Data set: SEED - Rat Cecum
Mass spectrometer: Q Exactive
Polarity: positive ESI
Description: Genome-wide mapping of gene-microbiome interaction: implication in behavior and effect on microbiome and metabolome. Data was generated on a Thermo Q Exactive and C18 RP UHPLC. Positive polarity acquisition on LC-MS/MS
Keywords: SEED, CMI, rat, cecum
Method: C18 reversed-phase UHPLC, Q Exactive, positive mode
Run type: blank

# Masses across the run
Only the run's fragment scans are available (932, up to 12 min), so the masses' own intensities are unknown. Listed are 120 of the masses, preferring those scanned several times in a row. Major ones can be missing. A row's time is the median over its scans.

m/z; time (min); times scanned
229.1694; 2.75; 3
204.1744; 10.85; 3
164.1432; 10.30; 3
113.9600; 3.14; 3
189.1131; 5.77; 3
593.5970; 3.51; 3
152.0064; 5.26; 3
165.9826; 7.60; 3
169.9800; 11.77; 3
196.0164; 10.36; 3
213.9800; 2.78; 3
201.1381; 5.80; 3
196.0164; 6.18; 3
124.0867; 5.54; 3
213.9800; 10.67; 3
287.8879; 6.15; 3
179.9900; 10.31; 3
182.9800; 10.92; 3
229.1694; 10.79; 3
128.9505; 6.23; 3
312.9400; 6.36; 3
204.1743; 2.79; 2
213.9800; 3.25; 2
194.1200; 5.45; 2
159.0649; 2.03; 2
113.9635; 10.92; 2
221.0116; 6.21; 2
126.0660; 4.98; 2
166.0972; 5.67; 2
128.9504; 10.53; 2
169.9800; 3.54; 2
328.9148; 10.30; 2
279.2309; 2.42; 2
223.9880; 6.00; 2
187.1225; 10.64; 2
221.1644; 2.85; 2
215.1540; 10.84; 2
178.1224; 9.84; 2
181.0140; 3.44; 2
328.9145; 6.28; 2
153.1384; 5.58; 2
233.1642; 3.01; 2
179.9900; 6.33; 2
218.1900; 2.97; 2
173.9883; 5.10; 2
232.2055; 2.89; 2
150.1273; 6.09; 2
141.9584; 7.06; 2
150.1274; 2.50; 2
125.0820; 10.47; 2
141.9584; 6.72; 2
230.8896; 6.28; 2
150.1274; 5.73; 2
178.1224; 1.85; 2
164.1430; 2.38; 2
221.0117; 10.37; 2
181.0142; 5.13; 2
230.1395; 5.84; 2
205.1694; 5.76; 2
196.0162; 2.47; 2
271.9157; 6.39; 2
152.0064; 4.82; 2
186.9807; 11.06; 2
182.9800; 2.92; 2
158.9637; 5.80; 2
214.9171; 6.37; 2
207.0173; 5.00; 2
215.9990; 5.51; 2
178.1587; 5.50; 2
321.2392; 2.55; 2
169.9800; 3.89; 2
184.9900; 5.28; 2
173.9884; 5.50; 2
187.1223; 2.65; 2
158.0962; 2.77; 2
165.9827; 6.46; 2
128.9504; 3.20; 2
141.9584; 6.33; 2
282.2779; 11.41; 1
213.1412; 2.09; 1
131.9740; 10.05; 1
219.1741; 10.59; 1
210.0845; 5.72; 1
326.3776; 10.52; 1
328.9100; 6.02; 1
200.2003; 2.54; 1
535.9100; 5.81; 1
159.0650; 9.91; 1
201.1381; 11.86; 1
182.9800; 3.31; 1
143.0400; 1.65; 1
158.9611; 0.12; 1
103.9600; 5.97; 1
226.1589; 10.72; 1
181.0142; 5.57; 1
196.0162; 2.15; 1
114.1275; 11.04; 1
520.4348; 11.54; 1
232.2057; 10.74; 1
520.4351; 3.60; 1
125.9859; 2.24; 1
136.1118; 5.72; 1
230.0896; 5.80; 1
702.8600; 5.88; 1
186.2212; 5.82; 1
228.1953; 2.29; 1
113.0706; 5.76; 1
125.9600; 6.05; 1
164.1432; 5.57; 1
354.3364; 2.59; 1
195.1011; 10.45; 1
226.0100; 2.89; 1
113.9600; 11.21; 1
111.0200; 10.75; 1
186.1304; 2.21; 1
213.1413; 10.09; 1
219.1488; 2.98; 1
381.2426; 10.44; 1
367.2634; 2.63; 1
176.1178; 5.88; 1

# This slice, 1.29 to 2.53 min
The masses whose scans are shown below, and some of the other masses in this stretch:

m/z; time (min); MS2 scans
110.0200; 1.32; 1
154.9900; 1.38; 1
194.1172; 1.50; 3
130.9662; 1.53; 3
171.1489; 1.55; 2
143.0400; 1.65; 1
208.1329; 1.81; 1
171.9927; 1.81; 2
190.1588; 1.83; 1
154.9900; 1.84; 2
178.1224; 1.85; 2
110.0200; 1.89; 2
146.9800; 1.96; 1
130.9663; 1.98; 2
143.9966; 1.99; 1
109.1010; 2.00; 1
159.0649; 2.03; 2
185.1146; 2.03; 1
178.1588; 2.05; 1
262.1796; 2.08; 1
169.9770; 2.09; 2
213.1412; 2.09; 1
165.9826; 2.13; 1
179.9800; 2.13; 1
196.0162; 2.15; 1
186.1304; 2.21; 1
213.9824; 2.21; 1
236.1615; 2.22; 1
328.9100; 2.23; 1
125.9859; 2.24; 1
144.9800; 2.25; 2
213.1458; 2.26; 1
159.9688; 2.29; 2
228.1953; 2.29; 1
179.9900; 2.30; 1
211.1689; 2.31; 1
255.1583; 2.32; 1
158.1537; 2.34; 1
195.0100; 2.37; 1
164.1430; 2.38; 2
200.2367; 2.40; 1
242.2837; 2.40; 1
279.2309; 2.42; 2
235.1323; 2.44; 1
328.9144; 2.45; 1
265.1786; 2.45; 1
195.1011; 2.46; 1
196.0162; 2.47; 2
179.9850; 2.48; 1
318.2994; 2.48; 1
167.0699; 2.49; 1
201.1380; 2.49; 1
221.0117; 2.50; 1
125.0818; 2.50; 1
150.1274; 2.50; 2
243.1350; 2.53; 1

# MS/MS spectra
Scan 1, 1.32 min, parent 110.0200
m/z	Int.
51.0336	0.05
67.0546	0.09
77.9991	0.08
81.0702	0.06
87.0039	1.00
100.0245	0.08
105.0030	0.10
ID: Likely inorganic or metal-containing ion. A better scan would help confirm this. (p = 0.90)

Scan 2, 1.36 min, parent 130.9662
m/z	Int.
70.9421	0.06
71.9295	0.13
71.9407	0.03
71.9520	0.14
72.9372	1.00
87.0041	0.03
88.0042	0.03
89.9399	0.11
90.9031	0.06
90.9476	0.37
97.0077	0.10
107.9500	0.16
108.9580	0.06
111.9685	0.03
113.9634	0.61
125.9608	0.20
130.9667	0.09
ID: Likely inorganic or metal-containing ion. (p = 0.80)

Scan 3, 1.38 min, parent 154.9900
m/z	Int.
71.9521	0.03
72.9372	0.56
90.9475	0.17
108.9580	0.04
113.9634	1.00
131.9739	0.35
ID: Likely inorganic or metal-containing ion. (p = 0.80)

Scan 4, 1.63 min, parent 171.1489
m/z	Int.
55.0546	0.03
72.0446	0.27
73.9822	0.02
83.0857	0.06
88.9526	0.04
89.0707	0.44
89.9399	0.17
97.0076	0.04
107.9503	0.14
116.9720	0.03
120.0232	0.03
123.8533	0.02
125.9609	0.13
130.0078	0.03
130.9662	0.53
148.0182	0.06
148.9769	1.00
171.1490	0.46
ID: Ion formula probably C9H19N2O+. Much of the strong signal is not assigned to this ion.

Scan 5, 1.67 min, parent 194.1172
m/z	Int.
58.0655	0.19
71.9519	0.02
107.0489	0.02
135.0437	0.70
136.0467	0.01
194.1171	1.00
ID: [M]+ of C11H16NO2; a weak lead is (4-carboxyphenyl)methyl-trimethylazanium, C[N+](C)(C)Cc1ccc(C(=O)O)cc1 or something close to it. (p = 0.52).
Possible structures for C11H16NO2 [M]+ (probability):
  (4-carboxyphenyl)methyl-trimethylazanium, C[N+](C)(C)Cc1ccc(C(=O)O)cc1, p=35%
  (3-carboxyphenyl)methyl-trimethylazanium, C[N+](C)(C)Cc1cccc(C(=O)O)c1, p=6%
  something else, p=59%
Assigned peaks:
  194.1171 = C11H16NO2+ precursor
  135.0437 = C8H7O2+ loss of C3H9N
  58.0655 = C3H8N+ loss of C8H8O2

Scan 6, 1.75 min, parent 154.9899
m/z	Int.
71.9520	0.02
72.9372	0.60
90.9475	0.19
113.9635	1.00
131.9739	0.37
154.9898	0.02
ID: Likely inorganic or metal-containing ion. (p = 0.80)

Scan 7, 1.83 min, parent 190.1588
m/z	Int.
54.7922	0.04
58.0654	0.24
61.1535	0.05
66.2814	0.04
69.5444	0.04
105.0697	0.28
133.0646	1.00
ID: Ion C13H20N+, likely [M+H]+ of C13H19N; structure open. Much of the strong signal is not assigned to this ion.

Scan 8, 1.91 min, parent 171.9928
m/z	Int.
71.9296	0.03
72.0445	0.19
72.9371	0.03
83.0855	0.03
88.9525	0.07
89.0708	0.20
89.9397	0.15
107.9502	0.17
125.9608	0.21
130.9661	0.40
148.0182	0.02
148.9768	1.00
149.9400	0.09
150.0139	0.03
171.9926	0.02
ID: Likely inorganic or metal-containing ion. (p = 0.80)

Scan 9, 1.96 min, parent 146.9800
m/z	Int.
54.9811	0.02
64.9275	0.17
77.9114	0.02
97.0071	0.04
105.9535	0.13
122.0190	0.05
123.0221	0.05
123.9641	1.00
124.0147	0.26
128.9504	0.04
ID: Likely inorganic or metal-containing ion. A better scan would help confirm this. (p = 0.78)

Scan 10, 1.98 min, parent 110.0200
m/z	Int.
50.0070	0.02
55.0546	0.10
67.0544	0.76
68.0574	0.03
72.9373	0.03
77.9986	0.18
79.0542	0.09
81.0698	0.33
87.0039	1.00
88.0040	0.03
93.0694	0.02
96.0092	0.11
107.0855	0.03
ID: Formula: undetermined. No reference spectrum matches.

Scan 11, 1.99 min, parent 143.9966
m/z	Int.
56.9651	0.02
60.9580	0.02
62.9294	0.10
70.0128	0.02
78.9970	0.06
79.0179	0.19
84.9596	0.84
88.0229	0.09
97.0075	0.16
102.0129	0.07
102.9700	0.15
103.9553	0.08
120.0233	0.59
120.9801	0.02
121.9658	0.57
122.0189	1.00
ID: Likely inorganic or metal-containing ion. A better scan would help confirm this. (p = 0.78)

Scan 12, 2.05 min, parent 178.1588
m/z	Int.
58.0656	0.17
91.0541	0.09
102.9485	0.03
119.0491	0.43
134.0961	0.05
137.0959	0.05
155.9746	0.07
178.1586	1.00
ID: Ion formula probably C12H20N+.

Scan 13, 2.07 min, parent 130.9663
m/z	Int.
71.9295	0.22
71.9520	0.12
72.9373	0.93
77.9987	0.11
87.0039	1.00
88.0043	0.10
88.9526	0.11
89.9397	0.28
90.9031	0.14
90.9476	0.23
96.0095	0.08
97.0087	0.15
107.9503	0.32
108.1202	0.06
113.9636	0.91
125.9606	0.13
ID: Probably not a sample metabolite as such: iron adduct ion, FeC2H5NO2+. (p = 0.97)

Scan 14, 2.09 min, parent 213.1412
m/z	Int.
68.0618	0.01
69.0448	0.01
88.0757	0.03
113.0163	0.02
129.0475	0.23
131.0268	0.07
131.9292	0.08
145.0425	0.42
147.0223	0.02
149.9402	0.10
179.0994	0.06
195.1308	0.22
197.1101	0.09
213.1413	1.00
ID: Likely inorganic or metal-containing ion. A better scan would help confirm this. (p = 0.78)

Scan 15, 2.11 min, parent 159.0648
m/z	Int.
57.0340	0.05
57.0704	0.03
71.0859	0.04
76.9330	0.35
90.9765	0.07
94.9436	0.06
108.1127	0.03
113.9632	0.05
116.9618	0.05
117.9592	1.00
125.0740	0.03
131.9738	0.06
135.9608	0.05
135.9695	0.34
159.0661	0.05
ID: Likely inorganic or metal-containing ion. (p = 0.80)

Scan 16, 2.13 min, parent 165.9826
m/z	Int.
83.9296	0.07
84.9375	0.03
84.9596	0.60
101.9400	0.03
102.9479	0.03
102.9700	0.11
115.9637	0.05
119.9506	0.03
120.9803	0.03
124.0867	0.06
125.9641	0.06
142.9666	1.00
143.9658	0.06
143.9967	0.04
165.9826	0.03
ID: Likely inorganic or metal-containing ion. (p = 0.80)

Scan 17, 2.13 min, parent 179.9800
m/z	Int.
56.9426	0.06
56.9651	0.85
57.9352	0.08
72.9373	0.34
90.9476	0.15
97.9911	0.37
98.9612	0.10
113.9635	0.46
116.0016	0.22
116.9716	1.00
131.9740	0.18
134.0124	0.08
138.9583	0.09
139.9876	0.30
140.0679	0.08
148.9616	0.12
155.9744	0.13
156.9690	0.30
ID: Likely inorganic or metal-containing ion. (p = 0.80)

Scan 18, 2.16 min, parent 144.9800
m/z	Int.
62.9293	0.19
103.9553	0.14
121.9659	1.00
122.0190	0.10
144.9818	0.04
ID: Likely inorganic or metal-containing ion. (p = 0.80)

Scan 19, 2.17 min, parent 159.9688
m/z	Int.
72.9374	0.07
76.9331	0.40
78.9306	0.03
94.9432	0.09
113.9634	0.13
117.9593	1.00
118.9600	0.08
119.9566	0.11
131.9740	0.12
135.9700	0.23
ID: Likely inorganic or metal-containing ion. (p = 0.80)

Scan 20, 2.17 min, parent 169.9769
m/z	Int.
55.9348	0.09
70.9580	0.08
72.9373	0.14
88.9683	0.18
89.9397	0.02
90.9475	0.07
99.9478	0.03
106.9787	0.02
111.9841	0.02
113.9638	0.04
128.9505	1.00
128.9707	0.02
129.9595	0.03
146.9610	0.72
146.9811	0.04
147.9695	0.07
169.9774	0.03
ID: Likely inorganic or metal-containing ion. (p = 0.80)

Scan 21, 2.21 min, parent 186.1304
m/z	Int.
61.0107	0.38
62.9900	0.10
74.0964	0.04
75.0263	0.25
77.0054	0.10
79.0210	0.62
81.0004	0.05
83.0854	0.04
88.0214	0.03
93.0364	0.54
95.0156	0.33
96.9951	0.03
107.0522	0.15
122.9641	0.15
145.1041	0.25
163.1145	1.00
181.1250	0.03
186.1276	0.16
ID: Ion formula probably C10H20NS+. A better scan would help confirm this. Much of the strong signal is not assigned to this ion.

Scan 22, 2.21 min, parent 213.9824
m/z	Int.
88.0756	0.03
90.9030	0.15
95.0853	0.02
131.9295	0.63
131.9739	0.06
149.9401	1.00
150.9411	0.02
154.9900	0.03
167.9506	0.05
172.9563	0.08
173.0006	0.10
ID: Likely inorganic or metal-containing ion. (p = 0.80)

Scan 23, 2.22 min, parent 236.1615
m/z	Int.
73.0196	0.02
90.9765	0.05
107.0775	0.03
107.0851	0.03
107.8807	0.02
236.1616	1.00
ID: Composition C12H23NNaO2+; not identified further. Another ion of the same compound would help confirm this.

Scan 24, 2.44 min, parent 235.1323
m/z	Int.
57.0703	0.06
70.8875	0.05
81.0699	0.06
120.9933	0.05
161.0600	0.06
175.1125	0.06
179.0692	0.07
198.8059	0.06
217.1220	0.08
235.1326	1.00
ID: Composition C14H19O3+; not identified further. (p = 0.98).
Assigned peaks:
  235.1326 = C14H19O3+ precursor
  217.1220 = C14H17O2+ loss of H2O
  179.0692 = C10H11O3+ loss of C4H8
  175.1125 = C12H15O+ loss of C2H4O2
  161.0600 = C10H9O2+ loss of C4H10O
  81.0699 = C6H9+ loss of C8H10O3
  57.0703 = C4H9+ loss of C10H10O3

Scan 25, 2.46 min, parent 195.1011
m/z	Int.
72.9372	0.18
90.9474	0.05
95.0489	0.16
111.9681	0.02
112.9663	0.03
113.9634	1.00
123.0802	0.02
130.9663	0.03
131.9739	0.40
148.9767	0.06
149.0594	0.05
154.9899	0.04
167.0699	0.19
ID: Ion formula probably C11H15O3+. Much of the strong signal is not assigned to this ion.

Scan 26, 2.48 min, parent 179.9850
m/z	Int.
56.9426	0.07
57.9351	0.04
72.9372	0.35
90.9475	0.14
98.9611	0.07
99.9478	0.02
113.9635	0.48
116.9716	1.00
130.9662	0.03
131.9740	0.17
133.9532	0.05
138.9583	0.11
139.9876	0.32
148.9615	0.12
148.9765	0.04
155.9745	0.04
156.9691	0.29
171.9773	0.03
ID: Probably not a sample metabolite as such: iron adduct ion, FeC5H6N3O+. (p = 0.97)

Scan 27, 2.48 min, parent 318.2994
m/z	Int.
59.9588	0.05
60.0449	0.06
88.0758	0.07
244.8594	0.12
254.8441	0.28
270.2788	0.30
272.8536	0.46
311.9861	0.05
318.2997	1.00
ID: Ion formula probably C18H40NO3+.

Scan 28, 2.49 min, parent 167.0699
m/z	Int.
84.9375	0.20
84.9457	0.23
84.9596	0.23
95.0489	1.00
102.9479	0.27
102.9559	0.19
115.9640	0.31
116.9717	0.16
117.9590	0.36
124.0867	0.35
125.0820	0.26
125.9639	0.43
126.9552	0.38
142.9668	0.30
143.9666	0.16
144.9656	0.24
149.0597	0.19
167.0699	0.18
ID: [M+H]+ of C9H10O3; a weak lead is 4-ethoxybenzoic acid, CCOc1ccc(C(=O)O)cc1 or something close to it. Much of the strong signal is not assigned to this ion.

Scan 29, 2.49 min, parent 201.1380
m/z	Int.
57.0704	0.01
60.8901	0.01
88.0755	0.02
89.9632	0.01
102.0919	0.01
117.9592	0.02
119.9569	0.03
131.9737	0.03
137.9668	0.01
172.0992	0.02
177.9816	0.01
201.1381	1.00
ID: Ion formula probably C13H17N2+. A better scan would help confirm this.

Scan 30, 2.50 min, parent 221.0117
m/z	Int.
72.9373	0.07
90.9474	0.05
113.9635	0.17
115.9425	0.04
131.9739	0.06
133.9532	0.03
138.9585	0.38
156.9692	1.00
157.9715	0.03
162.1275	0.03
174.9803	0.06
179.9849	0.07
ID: Likely inorganic or metal-containing ion. (p = 0.80)

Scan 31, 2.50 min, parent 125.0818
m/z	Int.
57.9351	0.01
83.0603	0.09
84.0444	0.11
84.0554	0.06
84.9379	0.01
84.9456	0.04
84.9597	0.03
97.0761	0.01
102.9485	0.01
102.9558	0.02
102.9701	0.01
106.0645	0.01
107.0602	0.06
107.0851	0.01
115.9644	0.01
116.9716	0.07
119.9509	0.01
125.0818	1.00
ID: Ion formula probably C5H9N4+.

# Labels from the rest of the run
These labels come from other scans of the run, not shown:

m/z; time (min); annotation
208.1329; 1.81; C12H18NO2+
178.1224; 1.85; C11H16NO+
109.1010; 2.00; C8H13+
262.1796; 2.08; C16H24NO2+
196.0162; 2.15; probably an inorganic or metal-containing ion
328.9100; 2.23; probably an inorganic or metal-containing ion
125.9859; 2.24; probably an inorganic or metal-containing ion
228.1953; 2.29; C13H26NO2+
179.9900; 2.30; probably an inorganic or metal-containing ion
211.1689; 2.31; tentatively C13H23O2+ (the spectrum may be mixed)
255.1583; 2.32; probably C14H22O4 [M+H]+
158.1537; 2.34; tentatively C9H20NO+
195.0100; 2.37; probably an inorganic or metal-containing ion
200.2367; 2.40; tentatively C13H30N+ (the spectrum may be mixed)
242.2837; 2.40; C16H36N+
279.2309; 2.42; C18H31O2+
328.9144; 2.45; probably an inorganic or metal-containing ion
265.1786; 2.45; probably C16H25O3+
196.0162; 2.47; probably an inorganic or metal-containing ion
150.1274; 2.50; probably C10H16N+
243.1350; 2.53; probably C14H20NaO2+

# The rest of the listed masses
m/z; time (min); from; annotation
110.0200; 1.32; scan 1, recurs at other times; probably an inorganic or metal-containing ion (perhaps background, or a peak's tail)
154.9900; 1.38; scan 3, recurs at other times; probably an inorganic or metal-containing ion (perhaps background, or a peak's tail)
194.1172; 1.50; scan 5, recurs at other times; tentatively (4-carboxyphenyl)methyl-trimethylazanium or an isomer, C11H16NO2 [M]+, usually a lab contaminant (perhaps background, or a peak's tail)
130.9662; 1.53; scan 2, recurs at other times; probably an inorganic or metal-containing ion (perhaps background, or a peak's tail)
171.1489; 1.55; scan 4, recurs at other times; tentatively C9H19N2O+ (the spectrum may be mixed) (perhaps background, or a peak's tail)
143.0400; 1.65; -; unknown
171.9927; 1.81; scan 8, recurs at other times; probably an inorganic or metal-containing ion (perhaps background, or a peak's tail)
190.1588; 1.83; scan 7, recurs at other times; probably C13H19N [M+H]+ (the spectrum may be mixed) (perhaps background, or a peak's tail)
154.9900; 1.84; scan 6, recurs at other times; probably an inorganic or metal-containing ion (perhaps background, or a peak's tail)
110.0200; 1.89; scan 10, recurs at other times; unknown (perhaps background, or a peak's tail)
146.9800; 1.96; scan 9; probably an inorganic or metal-containing ion
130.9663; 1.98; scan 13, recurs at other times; probably an iron adduct ion (perhaps background, or a peak's tail)
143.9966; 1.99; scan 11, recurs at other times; probably an inorganic or metal-containing ion (perhaps background, or a peak's tail)
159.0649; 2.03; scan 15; probably an inorganic or metal-containing ion
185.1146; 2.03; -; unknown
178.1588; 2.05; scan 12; tentatively C12H20N+
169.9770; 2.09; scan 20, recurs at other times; probably an inorganic or metal-containing ion (perhaps background, or a peak's tail)
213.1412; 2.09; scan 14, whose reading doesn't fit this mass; unknown
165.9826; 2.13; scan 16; probably an inorganic or metal-containing ion
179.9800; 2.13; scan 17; probably an inorganic or metal-containing ion
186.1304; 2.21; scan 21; tentatively C10H20NS+ (the spectrum may be mixed)
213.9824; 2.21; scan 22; probably an inorganic or metal-containing ion
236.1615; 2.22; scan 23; probably C12H23NNaO2+
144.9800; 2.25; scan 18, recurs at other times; probably an inorganic or metal-containing ion (perhaps background, or a peak's tail)
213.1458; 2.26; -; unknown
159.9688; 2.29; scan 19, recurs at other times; probably an inorganic or metal-containing ion (perhaps background, or a peak's tail)
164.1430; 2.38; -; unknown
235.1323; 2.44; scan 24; C14H19O3+
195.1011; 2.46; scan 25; tentatively C11H15O3+ (the spectrum may be mixed)
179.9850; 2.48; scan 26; probably an iron adduct ion
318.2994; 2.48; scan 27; tentatively C18H40NO3+
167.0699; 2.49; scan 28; tentatively 4-ethoxybenzoic acid or an isomer, C9H10O3 [M+H]+ (the spectrum may be mixed)
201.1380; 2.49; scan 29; tentatively C13H17N2+
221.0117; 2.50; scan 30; probably an inorganic or metal-containing ion
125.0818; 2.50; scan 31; tentatively C5H9N4+